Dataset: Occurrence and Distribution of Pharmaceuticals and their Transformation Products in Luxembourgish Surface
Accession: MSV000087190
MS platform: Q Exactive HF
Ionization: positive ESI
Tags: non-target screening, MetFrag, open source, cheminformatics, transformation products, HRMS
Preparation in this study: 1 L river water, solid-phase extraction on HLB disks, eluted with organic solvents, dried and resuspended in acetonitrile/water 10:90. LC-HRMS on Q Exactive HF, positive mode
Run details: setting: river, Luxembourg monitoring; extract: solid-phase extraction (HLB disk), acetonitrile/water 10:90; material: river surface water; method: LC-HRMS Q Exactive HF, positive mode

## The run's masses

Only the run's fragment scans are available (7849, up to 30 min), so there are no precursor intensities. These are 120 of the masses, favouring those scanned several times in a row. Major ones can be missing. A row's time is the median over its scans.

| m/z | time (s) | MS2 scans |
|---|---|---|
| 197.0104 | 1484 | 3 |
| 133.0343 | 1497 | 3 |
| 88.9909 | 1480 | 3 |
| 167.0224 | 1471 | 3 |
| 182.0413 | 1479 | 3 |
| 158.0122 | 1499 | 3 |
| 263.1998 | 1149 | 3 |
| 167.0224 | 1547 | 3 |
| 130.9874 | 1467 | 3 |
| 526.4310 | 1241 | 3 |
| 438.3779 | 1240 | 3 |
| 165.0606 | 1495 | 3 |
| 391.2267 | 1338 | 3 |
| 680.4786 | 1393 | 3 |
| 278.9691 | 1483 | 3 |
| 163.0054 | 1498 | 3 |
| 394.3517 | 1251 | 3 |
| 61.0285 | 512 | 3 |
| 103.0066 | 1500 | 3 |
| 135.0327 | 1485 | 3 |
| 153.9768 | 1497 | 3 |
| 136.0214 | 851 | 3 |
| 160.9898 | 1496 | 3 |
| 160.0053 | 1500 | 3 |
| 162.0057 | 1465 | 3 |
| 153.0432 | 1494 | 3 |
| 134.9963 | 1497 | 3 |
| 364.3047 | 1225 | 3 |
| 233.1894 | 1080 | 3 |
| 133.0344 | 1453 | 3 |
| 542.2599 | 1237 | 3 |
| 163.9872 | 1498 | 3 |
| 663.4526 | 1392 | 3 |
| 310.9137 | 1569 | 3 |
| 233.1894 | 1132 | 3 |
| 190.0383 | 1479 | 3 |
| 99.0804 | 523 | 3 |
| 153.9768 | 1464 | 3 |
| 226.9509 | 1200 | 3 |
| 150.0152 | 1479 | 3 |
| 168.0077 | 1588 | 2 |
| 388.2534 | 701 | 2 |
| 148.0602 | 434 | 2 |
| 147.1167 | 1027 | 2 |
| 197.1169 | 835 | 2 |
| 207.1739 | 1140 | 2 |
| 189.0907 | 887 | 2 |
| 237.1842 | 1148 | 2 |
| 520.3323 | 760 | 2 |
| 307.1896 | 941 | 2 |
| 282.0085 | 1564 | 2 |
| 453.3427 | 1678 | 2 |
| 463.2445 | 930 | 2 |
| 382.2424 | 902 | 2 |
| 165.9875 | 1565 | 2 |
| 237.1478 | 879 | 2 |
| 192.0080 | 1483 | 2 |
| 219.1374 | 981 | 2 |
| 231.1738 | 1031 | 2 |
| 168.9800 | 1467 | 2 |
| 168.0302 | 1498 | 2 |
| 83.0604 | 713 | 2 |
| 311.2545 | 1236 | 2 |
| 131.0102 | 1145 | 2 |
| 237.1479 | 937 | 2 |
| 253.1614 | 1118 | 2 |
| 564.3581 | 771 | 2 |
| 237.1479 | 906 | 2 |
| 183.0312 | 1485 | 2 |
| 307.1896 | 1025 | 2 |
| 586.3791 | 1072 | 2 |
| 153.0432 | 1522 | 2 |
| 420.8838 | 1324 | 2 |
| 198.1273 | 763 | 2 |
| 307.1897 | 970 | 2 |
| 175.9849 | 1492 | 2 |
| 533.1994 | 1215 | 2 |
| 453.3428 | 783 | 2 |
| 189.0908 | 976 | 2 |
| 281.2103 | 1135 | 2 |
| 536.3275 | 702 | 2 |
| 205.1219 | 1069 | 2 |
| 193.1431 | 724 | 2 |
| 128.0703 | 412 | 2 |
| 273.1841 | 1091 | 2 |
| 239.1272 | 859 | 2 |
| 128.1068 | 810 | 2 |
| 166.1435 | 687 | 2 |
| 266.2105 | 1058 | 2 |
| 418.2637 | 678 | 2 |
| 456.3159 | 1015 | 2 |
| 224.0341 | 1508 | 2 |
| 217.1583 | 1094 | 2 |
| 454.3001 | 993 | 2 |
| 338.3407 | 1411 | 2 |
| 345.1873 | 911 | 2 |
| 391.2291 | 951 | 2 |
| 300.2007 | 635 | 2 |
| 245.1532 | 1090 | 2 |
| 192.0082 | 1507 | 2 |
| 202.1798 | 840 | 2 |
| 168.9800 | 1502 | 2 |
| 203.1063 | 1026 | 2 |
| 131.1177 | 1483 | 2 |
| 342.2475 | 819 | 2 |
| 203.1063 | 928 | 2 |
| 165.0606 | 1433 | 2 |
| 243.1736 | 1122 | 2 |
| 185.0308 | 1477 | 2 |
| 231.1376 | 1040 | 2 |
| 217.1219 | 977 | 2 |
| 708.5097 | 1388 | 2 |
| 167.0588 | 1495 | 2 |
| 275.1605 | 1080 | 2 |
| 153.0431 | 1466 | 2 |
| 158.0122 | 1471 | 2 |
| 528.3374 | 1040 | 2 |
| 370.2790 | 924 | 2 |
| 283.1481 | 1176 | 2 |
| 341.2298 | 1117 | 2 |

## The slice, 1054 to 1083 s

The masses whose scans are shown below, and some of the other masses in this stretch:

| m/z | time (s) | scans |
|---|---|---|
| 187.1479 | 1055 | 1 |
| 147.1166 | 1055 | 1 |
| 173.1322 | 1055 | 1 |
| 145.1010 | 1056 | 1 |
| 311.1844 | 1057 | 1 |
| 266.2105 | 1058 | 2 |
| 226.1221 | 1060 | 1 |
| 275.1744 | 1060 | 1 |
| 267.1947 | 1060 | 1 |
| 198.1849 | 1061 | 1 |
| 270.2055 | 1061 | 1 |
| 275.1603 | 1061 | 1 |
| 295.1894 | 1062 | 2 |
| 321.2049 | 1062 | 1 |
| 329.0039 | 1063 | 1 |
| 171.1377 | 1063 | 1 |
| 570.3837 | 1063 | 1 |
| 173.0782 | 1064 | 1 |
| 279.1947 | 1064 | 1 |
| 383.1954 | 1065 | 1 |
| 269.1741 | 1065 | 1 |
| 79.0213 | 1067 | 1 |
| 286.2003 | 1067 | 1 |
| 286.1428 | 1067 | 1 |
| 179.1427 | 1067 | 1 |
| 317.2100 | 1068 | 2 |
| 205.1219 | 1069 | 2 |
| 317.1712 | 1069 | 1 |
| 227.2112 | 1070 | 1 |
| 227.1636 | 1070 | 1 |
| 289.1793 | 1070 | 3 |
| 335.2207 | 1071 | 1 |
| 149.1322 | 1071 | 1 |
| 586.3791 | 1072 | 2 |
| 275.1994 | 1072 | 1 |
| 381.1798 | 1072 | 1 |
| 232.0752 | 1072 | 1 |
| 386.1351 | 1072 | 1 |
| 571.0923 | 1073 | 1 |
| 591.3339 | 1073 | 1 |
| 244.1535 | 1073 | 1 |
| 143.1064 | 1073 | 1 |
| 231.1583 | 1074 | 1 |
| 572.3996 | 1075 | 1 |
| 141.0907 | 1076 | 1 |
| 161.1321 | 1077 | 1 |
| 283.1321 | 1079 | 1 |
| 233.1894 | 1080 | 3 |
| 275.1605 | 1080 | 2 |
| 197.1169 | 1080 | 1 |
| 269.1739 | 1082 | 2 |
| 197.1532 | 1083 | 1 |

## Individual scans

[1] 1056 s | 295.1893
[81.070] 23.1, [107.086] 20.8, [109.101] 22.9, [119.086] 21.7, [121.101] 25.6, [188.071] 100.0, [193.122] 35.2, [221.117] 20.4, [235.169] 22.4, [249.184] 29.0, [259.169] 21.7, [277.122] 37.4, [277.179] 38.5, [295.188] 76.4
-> Tentative composition C17H27O4+.
Peak assignments:
  295.188 C17H27O4+ (precursor)
  277.179 C17H25O3+ (H2O lost)
  259.169 C17H23O2+ (2 H2O lost)
  249.184 C16H25O2+ (CH2O2 lost)
  235.169 C15H23O2+ (C2H4O2 lost)
  221.117 C13H17O3+ (C4H10O lost)
  193.122 C12H17O2+
  121.101 C9H13+
  119.086 C9H11+
  109.101 C8H13+
  107.086 C8H11+
  81.070 C6H9+

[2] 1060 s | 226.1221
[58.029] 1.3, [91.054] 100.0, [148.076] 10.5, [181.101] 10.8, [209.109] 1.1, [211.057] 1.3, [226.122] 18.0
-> C15H16NO+; most likely C15H15NO as [M+H]+. No structure assigned.
Candidates for C15H15NO [M+H]+, with the chance of each:
  N,N-dibenzylformamide, O=CN(Cc1ccccc1)Cc1ccccc1 0.35
  N-Benzyl-2-phenylacetamide, O=C(Cc1ccccc1)NCc1ccccc1 0.12
  not listed 0.53
Peak assignments:
  226.122 C15H16NO+ (precursor)
  181.101 C14H13+ (CH3NO lost)
  148.076 C9H10NO+ (C6H6 lost)
  91.054 C7H7+

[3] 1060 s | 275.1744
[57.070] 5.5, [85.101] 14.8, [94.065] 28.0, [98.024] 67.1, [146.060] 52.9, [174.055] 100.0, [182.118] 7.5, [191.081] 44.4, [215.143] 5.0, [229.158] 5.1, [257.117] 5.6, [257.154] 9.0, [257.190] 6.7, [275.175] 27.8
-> C16H23N2O2+; most likely C16H22N2O2 as [M+H]+. No structure assigned.
Peak assignments:
  275.175 C16H23N2O2+ (precursor)
  215.143 C15H19O+ (CH4N2O lost)
  191.081 C10H11N2O2+ (C6H12 lost)
  182.118 C10H16NO2+ (C6H7N lost)
  174.055 C10H8NO2+
  146.060 C9H8NO+
  98.024 C4H4NO2+
  94.065 C6H8N+
  85.101 C6H13+
  57.070 C4H9+

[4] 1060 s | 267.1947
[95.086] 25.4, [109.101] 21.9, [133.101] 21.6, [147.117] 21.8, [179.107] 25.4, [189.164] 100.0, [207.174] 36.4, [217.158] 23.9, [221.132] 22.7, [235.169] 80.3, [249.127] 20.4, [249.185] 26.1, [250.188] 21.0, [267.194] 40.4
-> The ion is C16H27O3+.
Peak assignments:
  267.194 C16H27O3+ (precursor)
  249.185 C16H25O2+ (H2O lost)
  235.169 C15H23O2+ (CH4O lost)
  217.158 C15H21O+
  207.174 C14H23O+ (C2H4O2 lost)
  189.164 C14H21+ (C2H6O3 lost)
  179.107 C11H15O2+ (C5H12O lost)
  147.117 C11H15+
  133.101 C10H13+
  109.101 C8H13+
  95.086 C7H11+

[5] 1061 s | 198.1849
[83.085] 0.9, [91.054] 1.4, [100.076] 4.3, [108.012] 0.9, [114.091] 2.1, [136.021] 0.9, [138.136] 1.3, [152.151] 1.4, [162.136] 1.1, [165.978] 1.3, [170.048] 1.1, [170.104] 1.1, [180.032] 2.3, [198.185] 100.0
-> C12H24NO+; most likely C12H23NO as [M+H]+. No structure assigned.

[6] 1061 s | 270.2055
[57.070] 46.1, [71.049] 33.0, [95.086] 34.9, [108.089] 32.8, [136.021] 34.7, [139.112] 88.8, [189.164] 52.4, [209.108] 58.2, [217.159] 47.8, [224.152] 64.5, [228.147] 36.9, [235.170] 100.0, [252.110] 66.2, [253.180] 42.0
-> The ion is C15H28NO3+.
Peak assignments:
  253.180 C15H25O3+ (NH3 lost)
  235.170 C15H23O2+ (H2O + NH3 lost)
  217.159 C15H21O+ (2 H2O + NH3 lost)
  189.164 C14H21+
  139.112 C9H15O+
  95.086 C7H11+
  71.049 C4H7O+
  57.070 C4H9+

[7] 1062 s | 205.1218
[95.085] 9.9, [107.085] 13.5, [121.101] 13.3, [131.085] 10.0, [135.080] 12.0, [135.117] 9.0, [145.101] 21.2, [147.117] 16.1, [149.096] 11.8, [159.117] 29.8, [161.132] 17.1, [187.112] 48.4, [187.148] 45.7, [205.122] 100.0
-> The ion is C13H17O2+.
Peak assignments:
  205.122 C13H17O2+ (precursor)
  187.112 C13H15O+ (H2O lost)
  161.132 C12H17+ (CO2 lost)
  159.117 C12H15+ (CH2O2 lost)
  149.096 C10H13O+ (C3H4O lost)
  147.117 C11H15+ (C2H2O2 lost)
  145.101 C11H13+ (C2H4O2 lost)
  135.117 C10H15+ (C3H2O2 lost)
  135.080 C9H11O+ (C4H6O lost)
  131.085 C10H11+ (C3H6O2 lost)
  121.101 C9H13+ (C4H4O2 lost)
  107.085 C8H11+ (C5H6O2 lost)
  95.085 C7H11+

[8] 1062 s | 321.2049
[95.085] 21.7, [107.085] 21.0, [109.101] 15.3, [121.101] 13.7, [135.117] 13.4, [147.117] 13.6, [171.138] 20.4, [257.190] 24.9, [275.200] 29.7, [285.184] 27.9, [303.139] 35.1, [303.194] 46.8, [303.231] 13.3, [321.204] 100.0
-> The ion is C19H29O4+.
Peak assignments:
  321.204 C19H29O4+ (precursor)
  303.194 C19H27O3+ (H2O lost)
  285.184 C19H25O2+ (2 H2O lost)
  275.200 C18H27O2+ (CH2O2 lost)
  257.190 C18H25O+ (CH2O2 + H2O lost)
  171.138 C10H19O2+
  147.117 C11H15+
  135.117 C10H15+
  121.101 C9H13+
  109.101 C8H13+
  107.085 C8H11+
  95.085 C7H11+

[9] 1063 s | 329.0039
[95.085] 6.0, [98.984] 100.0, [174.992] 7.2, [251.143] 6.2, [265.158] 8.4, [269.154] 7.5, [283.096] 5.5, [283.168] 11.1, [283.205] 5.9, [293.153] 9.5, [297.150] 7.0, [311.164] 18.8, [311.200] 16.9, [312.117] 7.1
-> C10H14KN2O4S2+; most likely C10H14N2O4S2 as [M+K]+. No structure assigned. Likely class: Benzene and substituted derivatives. This scan alone may not settle the call.
Peak assignments:
  98.984 C2H4KO2+
  95.085 C7H11+

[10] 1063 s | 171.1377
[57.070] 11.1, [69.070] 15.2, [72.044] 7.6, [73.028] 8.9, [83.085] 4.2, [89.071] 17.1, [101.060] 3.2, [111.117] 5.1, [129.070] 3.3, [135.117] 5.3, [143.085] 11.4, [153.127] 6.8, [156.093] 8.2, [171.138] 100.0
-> C10H19O2+; most likely C10H18O2 as [M+H]+. No structure assigned.
Peak assignments:
  171.138 C10H19O2+ (precursor)
  153.127 C10H17O+ (H2O lost)
  135.117 C10H15+ (2 H2O lost)
  111.117 C8H15+ (C2H4O2 lost)
  101.060 C5H9O2+ (C5H10 lost)
  83.085 C6H11+ (C4H8O2 lost)
  73.028 C3H5O2+ (C7H14 lost)
  69.070 C5H9+
  57.070 C4H9+

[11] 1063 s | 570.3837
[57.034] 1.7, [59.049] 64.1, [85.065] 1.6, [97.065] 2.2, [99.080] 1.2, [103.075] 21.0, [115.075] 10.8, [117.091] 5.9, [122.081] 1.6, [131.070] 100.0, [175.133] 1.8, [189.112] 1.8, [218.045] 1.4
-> Tentative composition C27H56NO11+.
Peak assignments:
  131.070 C6H11O3+
  117.091 C6H13O2+
  115.075 C6H11O2+
  103.075 C5H11O2+
  59.049 C3H7O+

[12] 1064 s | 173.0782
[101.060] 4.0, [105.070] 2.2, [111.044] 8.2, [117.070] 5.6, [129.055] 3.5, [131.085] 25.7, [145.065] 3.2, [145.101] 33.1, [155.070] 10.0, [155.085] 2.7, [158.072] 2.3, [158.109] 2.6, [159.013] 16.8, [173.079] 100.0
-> Unknown.

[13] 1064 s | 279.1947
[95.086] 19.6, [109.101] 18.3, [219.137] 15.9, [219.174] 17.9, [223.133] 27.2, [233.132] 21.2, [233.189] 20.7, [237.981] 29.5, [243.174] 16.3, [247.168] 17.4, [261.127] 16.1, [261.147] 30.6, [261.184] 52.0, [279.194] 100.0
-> C17H27O3+; most likely C17H26O3 as [M+H]+. No structure assigned.
Peak assignments:
  279.194 C17H27O3+ (precursor)
  261.184 C17H25O2+ (H2O lost)
  247.168 C16H23O2+ (CH4O lost)
  243.174 C17H23O+ (2 H2O lost)
  233.189 C16H25O+ (CH2O2 lost)
  223.133 C13H19O3+ (C4H8 lost)
  219.174 C15H23O+ (C2H4O2 lost)
  219.137 C14H19O2+ (C3H8O lost)
  109.101 C8H13+
  95.086 C7H11+

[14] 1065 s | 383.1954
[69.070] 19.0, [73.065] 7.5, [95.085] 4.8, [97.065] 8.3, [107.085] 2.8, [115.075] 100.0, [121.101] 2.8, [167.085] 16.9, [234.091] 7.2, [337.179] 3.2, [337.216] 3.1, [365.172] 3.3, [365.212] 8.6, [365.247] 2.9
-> Tentative composition C22H27N2O4+.
Candidates for C22H23NO4 [M+NH4]+, with the chance of each:
  N#CC(C(=O)OCCCCCC(=O)O)C(c1ccccc1)c1ccccc1 (in silico) 0.12
  not listed 0.88
Peak assignments:
  234.091 C16H12NO+
  167.085 C13H11+
  115.075 C6H11O2+
  97.065 C6H9O+
  95.085 C7H11+
  73.065 C4H9O+
  69.070 C5H9+

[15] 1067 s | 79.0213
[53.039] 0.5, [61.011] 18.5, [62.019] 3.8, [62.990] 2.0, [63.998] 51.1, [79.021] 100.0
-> C2H6OS, seen as [M+H]+; assigned to Dimethyl sulfoxide, C[S+](C)[O-].
Candidates for C2H6OS [M+H]+, with the chance of each:
  Dimethyl sulfoxide, C[S+](C)[O-] 0.90
  not listed 0.10
Peak assignments:
  79.021 C2H7OS+ (precursor)
  61.011 C2H5S+ (H2O lost)

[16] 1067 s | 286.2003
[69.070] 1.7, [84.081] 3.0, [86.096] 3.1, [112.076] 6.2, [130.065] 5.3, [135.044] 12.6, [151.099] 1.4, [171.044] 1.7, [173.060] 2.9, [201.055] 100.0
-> Tentative composition C15H28NO4+. This ion alone may not settle the call. Much of the strong signal is not assigned to this ion.

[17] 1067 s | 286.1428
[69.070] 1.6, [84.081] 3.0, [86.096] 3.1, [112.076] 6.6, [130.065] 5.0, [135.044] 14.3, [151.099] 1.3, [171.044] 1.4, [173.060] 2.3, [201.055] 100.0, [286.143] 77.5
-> Neutral formula C17H19NO3 ([M+H]+); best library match Piperine, SMILES O=C(C=CC=Cc1ccc2c(c1)OCO2)N1CCCCC1. Belongs to Alkaloids and derivatives.
Peak assignments:
  286.143 C17H20NO3+ (precursor)
  201.055 C12H9O3+ (C5H11N lost)
  173.060 C11H9O2+
  171.044 C11H7O2+
  135.044 C8H7O2+
  112.076 C6H10NO+
  86.096 C5H12N+
  84.081 C5H10N+ tetrahydropyridinium (piperidine type)
  69.070 C5H9+

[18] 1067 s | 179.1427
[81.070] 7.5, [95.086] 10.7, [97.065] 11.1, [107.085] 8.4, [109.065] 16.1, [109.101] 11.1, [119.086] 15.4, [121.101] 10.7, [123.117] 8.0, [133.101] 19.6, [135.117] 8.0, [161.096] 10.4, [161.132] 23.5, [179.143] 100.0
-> The ion is C12H19O+.
Peak assignments:
  179.143 C12H19O+ (precursor)
  161.132 C12H17+ (H2O lost)
  135.117 C10H15+ (C2H4O lost)
  133.101 C10H13+ (C2H6O lost)
  123.117 C9H15+ (C3H4O lost)
  121.101 C9H13+ (C3H6O lost)
  119.086 C9H11+ (C3H8O lost)
  109.101 C8H13+ (C4H6O lost)
  109.065 C7H9O+ (C5H10 lost)
  107.085 C8H11+ (C4H8O lost)
  97.065 C6H9O+ (C6H10 lost)
  95.086 C7H11+ (C5H8O lost)
  81.070 C6H9+ (C6H10O lost)

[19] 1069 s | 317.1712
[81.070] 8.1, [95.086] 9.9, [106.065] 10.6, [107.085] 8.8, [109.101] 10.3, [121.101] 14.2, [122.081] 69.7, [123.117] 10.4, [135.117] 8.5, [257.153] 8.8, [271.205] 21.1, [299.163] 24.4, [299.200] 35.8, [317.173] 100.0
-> Tentative composition C17H26NaO4+. This scan alone may not settle the call.

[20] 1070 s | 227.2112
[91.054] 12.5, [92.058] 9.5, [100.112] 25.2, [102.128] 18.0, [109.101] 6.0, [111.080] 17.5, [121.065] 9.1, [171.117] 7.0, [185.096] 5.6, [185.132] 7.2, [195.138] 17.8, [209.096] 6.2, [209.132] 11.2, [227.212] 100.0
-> C13H27N2O+; most likely C13H26N2O as [M+H]+. No structure assigned. This scan alone may not settle the call.
Candidates for C13H26N2O [M+H]+, with the chance of each:
  1-cyclohexyl-3-(3-methylpentan-2-yl)urea, CCC(C)C(C)NC(=O)NC1CCCCC1 0.08
  1-cyclohexyl-3-(3,3-dimethylbutan-2-yl)urea, CC(NC(=O)NC1CCCCC1)C(C)(C)C 0.05
  not listed 0.87
Peak assignments:
  227.212 C13H27N2O+ (precursor)
  121.065 C8H9O+
  111.080 C7H11O+
  109.101 C8H13+
  102.128 C6H16N+
  100.112 C6H14N+
  91.054 C7H7+

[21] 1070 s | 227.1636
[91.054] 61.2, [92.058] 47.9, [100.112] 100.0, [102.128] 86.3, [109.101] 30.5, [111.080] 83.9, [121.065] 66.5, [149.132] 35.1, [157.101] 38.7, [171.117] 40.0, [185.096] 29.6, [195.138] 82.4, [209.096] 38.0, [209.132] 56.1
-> C13H23O3+; most likely C13H22O3 as [M+H]+. No structure assigned. This scan alone may not settle the call.
Candidates for C13H22O3 [M+H]+, with the chance of each:
  Methyl dihydrojasmonate, CCCCCC1C(=O)CCC1CC(=O)OC 0.10
  not listed 0.90
Peak assignments:
  195.138 C12H19O2+ (CH4O lost)
  157.101 C12H13+
  149.132 C11H17+ (C2H6O3 lost)
  121.065 C8H9O+
  111.080 C7H11O+
  109.101 C8H13+
  91.054 C7H7+

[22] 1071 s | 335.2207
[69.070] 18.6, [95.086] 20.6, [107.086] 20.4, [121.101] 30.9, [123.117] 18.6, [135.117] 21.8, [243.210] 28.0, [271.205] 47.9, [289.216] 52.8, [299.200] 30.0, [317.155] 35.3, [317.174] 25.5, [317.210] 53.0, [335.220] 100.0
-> The ion is C20H31O4+.
Peak assignments:
  335.220 C20H31O4+ (precursor)
  317.210 C20H29O3+ (H2O lost)
  299.200 C20H27O2+ (2 H2O lost)
  289.216 C19H29O2+ (CH2O2 lost)
  271.205 C19H27O+ (CH2O2 + H2O lost)
  243.210 C18H27+ (C2H4O4 lost)
  135.117 C10H15+
  123.117 C9H15+
  121.101 C9H13+
  107.086 C8H11+
  95.086 C7H11+
  69.070 C5H9+

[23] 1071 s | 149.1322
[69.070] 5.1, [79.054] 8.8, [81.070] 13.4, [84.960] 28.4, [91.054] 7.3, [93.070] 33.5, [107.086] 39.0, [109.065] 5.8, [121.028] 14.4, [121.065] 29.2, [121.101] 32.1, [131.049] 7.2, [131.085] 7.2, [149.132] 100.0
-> The ion is C11H17+.
Candidates for C11H18O [M+H-H2O]+, with the chance of each:
  undeca-2,4,8-trien-6-ol, CC=CC=CC(O)CC=CCC 0.07
  3-[(1S)-4-methylcyclohex-3-en-1-yl]but-2-en-1-ol, CC1=CCC(C(C)=CCO)CC1 0.05
  C=CC(C)=CCCC(C)(O)C=C (in silico) 0.04
  not listed 0.84
Peak assignments:
  149.132 C11H17+ (precursor)
  121.101 C9H13+ (C2H4 lost)
  107.086 C8H11+ (C3H6 lost)
  93.070 C7H9+ (C4H8 lost)
  91.054 C7H7+ (C4H10 lost)
  81.070 C6H9+ (C5H8 lost)
  79.054 C6H7+ (C5H10 lost)
  69.070 C5H9+ (C6H8 lost)

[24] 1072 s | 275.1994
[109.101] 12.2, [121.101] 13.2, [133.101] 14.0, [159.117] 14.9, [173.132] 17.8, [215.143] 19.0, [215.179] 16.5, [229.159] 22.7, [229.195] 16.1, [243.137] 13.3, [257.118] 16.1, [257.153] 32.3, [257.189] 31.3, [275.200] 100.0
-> The ion is C18H27O2+.
Peak assignments:
  275.200 C18H27O2+ (precursor)
  257.189 C18H25O+ (H2O lost)
  229.195 C17H25+ (CH2O2 lost)
  229.159 C16H21O+ (C2H6O lost)
  215.179 C16H23+ (C2H4O2 lost)
  215.143 C15H19O+ (C3H8O lost)
  173.132 C13H17+
  159.117 C12H15+
  133.101 C10H13+
  121.101 C9H13+
  109.101 C8H13+

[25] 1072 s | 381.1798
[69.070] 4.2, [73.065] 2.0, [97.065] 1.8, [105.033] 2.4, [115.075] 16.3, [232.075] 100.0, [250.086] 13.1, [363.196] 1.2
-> C22H25N2O4+; most likely C22H21NO4 as [M+NH4]+. No structure assigned. Likely class: Benzene and substituted derivatives.
Candidates for C22H21NO4 [M+NH4]+, with the chance of each:
  CCC(COC(=O)C(C#N)=C(c1ccccc1)c1ccccc1)CC(=O)O 0.35
  N#CC(C(=O)OCCCCCC(=O)O)=C(c1ccccc1)c1ccccc1 (in silico) 0.13
  not listed 0.52
Peak assignments:
  250.086 C16H12NO2+
  232.075 C16H10NO+
  115.075 C6H11O2+
  69.070 C5H9+

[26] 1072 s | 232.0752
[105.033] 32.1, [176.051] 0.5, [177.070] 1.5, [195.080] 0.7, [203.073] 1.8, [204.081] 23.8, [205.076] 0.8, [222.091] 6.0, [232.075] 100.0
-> [M+H-H2O]+ of C16H11NO2, probably 2-Cyano-3,3-diphenylacrylic acid, N#CC(C(=O)O)=C(c1ccccc1)c1ccccc1. Likely class: Benzene and substituted derivatives.
Candidates for C16H11NO2 [M+H-H2O]+, with the chance of each:
  2-Cyano-3,3-diphenylacrylic acid, N#CC(C(=O)O)=C(c1ccccc1)c1ccccc1 0.80
  not listed 0.20
Peak assignments:
  232.075 C16H10NO+ (precursor)
  204.081 C15H10N+ (CO lost)
  177.070 C14H9+ (C2HNO lost)
  105.033 C7H5O+

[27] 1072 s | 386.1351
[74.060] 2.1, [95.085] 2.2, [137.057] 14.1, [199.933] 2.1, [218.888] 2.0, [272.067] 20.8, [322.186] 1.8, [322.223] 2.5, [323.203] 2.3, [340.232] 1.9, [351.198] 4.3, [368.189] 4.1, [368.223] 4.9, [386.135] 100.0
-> Appears at about the same time as scan 25, and the two masses fit one molecule, C22H21NO4, as [M+NH4]+ there and [M+Na]+ here. That would make the ion C22H21NNaO4+.
Peak assignments:
  386.135 C22H21NNaO4+ (precursor)
  272.067 C16H11NNaO2+
  137.057 C6H10NaO2+
  95.085 C7H11+
  74.060 C3H8NO+

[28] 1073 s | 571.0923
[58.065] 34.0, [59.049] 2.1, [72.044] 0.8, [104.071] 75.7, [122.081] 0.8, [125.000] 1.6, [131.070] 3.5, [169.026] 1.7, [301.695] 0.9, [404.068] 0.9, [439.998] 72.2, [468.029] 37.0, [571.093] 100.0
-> Small ions: 104.071 C4H10NO2+, 58.065 C3H8N+.

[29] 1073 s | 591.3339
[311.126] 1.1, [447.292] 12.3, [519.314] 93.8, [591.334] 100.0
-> C27H52NaO12+; most likely C27H52O12 as [M+Na]+. No structure assigned. This ion alone may not settle the call.

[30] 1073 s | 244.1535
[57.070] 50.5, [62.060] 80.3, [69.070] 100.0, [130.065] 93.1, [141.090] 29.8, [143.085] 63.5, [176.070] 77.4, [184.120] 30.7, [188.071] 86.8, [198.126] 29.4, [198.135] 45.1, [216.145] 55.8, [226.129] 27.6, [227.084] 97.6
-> Tentative composition C12H22NO4+. This scan alone may not settle the call.

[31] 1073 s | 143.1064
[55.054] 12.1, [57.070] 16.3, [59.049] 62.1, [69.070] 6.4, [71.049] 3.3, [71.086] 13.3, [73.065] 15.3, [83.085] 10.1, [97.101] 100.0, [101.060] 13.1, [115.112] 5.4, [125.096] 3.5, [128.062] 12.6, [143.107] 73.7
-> The ion is C8H15O2+.
Peak assignments:
  143.107 C8H15O2+ (precursor)
  115.112 C7H15O+ (CO lost)
  101.060 C5H9O2+ (C3H6 lost)
  97.101 C7H13+ (CH2O2 lost)
  83.085 C6H11+ (C2H4O2 lost)
  73.065 C4H9O+ (C4H6O lost)
  71.086 C5H11+ (C3H4O2 lost)
  69.070 C5H9+ (C3H6O2 lost)
  59.049 C3H7O+ (C5H8O lost)
  57.070 C4H9+ (C4H6O2 lost)
  55.054 C4H7+ (C4H8O2 lost)

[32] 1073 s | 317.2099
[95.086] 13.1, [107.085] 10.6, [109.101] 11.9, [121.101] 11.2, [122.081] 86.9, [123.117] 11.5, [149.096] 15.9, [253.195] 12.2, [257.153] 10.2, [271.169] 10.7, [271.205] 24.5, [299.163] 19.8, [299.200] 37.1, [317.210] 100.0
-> Tentative composition C20H29O3+.
Candidates for C20H28O3 [M+H]+, with the chance of each:
  CC(C)(O)c1ccc2c(c1)CCC1C(C)(C(=O)O)CCCC21C 0.22
  12-hydroxy-kaura-9(11),16-dien-18-oic acid, C=C1CC23CCC4C(C)(C(=O)O)CCCC4(C)C2=CC(O)C1C3 0.12
  CC1(C(=O)O)CCCC2(C)C3=CCC4CC3(C=C4CO)CCC12 0.03
  not listed 0.63
Peak assignments:
  317.210 C20H29O3+ (precursor)
  299.200 C20H27O2+ (H2O lost)
  271.205 C19H27O+ (CH2O2 lost)
  271.169 C18H23O2+ (C2H6O lost)
  257.153 C17H21O2+ (C3H8O lost)
  253.195 C19H25+ (CH2O2 + H2O lost)
  149.096 C10H13O+
  123.117 C9H15+
  121.101 C9H13+
  109.101 C8H13+
  107.085 C8H11+
  95.086 C7H11+

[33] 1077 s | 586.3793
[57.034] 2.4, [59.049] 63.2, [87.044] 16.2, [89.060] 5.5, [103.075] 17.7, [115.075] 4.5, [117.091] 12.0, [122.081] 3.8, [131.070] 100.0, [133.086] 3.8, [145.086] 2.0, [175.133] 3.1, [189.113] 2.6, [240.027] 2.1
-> Elutes with scan 29, and the two masses fit one molecule, C27H52O12, as [M+Na]+ there and [M+NH4]+ here. The ion is then C27H56NO12+.
Peak assignments:
  131.070 C6H11O3+
  117.091 C6H13O2+
  115.075 C6H11O2+
  103.075 C5H11O2+
  89.060 C4H9O2+
  87.044 C4H7O2+
  59.049 C3H7O+

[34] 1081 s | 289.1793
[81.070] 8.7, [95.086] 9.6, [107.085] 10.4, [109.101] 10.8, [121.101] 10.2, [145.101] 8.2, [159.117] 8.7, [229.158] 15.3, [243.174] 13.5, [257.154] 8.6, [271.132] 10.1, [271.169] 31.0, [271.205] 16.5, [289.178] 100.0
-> The ion is C18H25O3+.
Peak assignments:
  289.178 C18H25O3+ (precursor)
  271.169 C18H23O2+ (H2O lost)
  257.154 C17H21O2+ (CH4O lost)
  243.174 C17H23O+ (CH2O2 lost)
  229.158 C16H21O+ (C2H4O2 lost)
  159.117 C12H15+
  145.101 C11H13+
  121.101 C9H13+
  109.101 C8H13+
  107.085 C8H11+
  95.086 C7H11+
  81.070 C6H9+

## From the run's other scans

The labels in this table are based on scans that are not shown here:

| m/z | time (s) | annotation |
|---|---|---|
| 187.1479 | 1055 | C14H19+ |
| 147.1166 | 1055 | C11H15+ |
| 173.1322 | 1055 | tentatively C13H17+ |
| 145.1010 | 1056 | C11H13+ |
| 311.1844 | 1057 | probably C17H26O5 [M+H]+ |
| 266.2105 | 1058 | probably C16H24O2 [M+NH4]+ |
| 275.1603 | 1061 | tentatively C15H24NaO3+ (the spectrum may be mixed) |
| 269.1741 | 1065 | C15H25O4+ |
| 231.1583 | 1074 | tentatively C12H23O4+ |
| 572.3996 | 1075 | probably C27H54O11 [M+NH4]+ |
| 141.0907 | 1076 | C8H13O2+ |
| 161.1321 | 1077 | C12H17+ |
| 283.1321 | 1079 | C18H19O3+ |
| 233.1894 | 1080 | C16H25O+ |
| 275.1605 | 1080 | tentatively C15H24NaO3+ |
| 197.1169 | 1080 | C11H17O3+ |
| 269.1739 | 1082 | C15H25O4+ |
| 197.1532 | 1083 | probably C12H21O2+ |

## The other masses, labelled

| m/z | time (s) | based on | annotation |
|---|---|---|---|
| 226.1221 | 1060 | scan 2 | probably C15H15NO [M+H]+ |
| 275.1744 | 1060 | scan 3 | probably C16H22N2O2 [M+H]+ |
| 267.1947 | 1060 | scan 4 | C16H27O3+ |
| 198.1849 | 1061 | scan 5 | probably C12H23NO [M+H]+ |
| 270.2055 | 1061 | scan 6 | C15H28NO3+ |
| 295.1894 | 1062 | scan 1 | tentatively C17H27O4+ |
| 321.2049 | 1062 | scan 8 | C19H29O4+ |
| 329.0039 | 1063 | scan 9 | probably C10H14N2O4S2 [M+K]+ |
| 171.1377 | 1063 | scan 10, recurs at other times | probably C10H18O2 [M+H]+ (perhaps background, or a peak's tail) |
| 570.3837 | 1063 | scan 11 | tentatively C27H56NO11+ |
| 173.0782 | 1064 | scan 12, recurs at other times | unknown (perhaps background, or a peak's tail) |
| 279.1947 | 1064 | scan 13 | probably C17H26O3 [M+H]+ |
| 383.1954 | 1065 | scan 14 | tentatively C22H27N2O4+ |
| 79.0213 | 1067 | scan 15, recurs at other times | Dimethyl sulfoxide, C2H6OS [M+H]+, usually a lab contaminant (perhaps background, or a peak's tail) |
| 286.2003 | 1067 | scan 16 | tentatively C15H28NO4+ (the spectrum may be mixed) |
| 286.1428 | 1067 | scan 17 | putatively Piperine, C17H19NO3 [M+H]+ |
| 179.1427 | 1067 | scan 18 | C12H19O+ |
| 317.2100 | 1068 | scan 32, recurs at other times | tentatively C20H29O3+ (perhaps background, or a peak's tail) |
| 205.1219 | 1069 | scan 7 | C13H17O2+ |
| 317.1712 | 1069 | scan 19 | tentatively C17H26NaO4+ |
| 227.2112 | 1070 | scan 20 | probably C13H26N2O [M+H]+ |
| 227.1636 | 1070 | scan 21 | probably C13H22O3 [M+H]+ |
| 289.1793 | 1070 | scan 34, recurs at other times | C18H25O3+ (perhaps background, or a peak's tail) |
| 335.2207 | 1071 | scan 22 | C20H31O4+ |
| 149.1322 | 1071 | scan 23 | C11H17+ |
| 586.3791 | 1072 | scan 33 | probably C27H52O12 [M+NH4]+ |
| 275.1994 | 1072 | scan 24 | C18H27O2+ |
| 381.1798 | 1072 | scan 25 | probably C22H21NO4 [M+NH4]+ |
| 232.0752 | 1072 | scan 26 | likely 2-Cyano-3,3-diphenylacrylic acid, C16H11NO2 [M+H-H2O]+ |
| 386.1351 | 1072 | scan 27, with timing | probably [M+Na]+ of the molecule that gives 381.1798 (C22H21NO4) |
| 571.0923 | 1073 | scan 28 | unknown |
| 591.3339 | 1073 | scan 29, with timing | probably [M+Na]+ of the molecule that gives 586.3791 (C27H52O12) |
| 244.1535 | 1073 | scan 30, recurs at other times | tentatively C12H22NO4+ (perhaps background, or a peak's tail) |
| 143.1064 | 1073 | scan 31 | C8H15O2+ |

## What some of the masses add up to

- At 1072 s, 2 masses probably come from one molecule, C27H52O12: 586.3791 [M+NH4]+ and 591.3339 [M+Na]+.
- At 1072 s, 2 masses probably come from one molecule, C22H21NO4: 381.1798 [M+NH4]+ and 386.1351 [M+Na]+.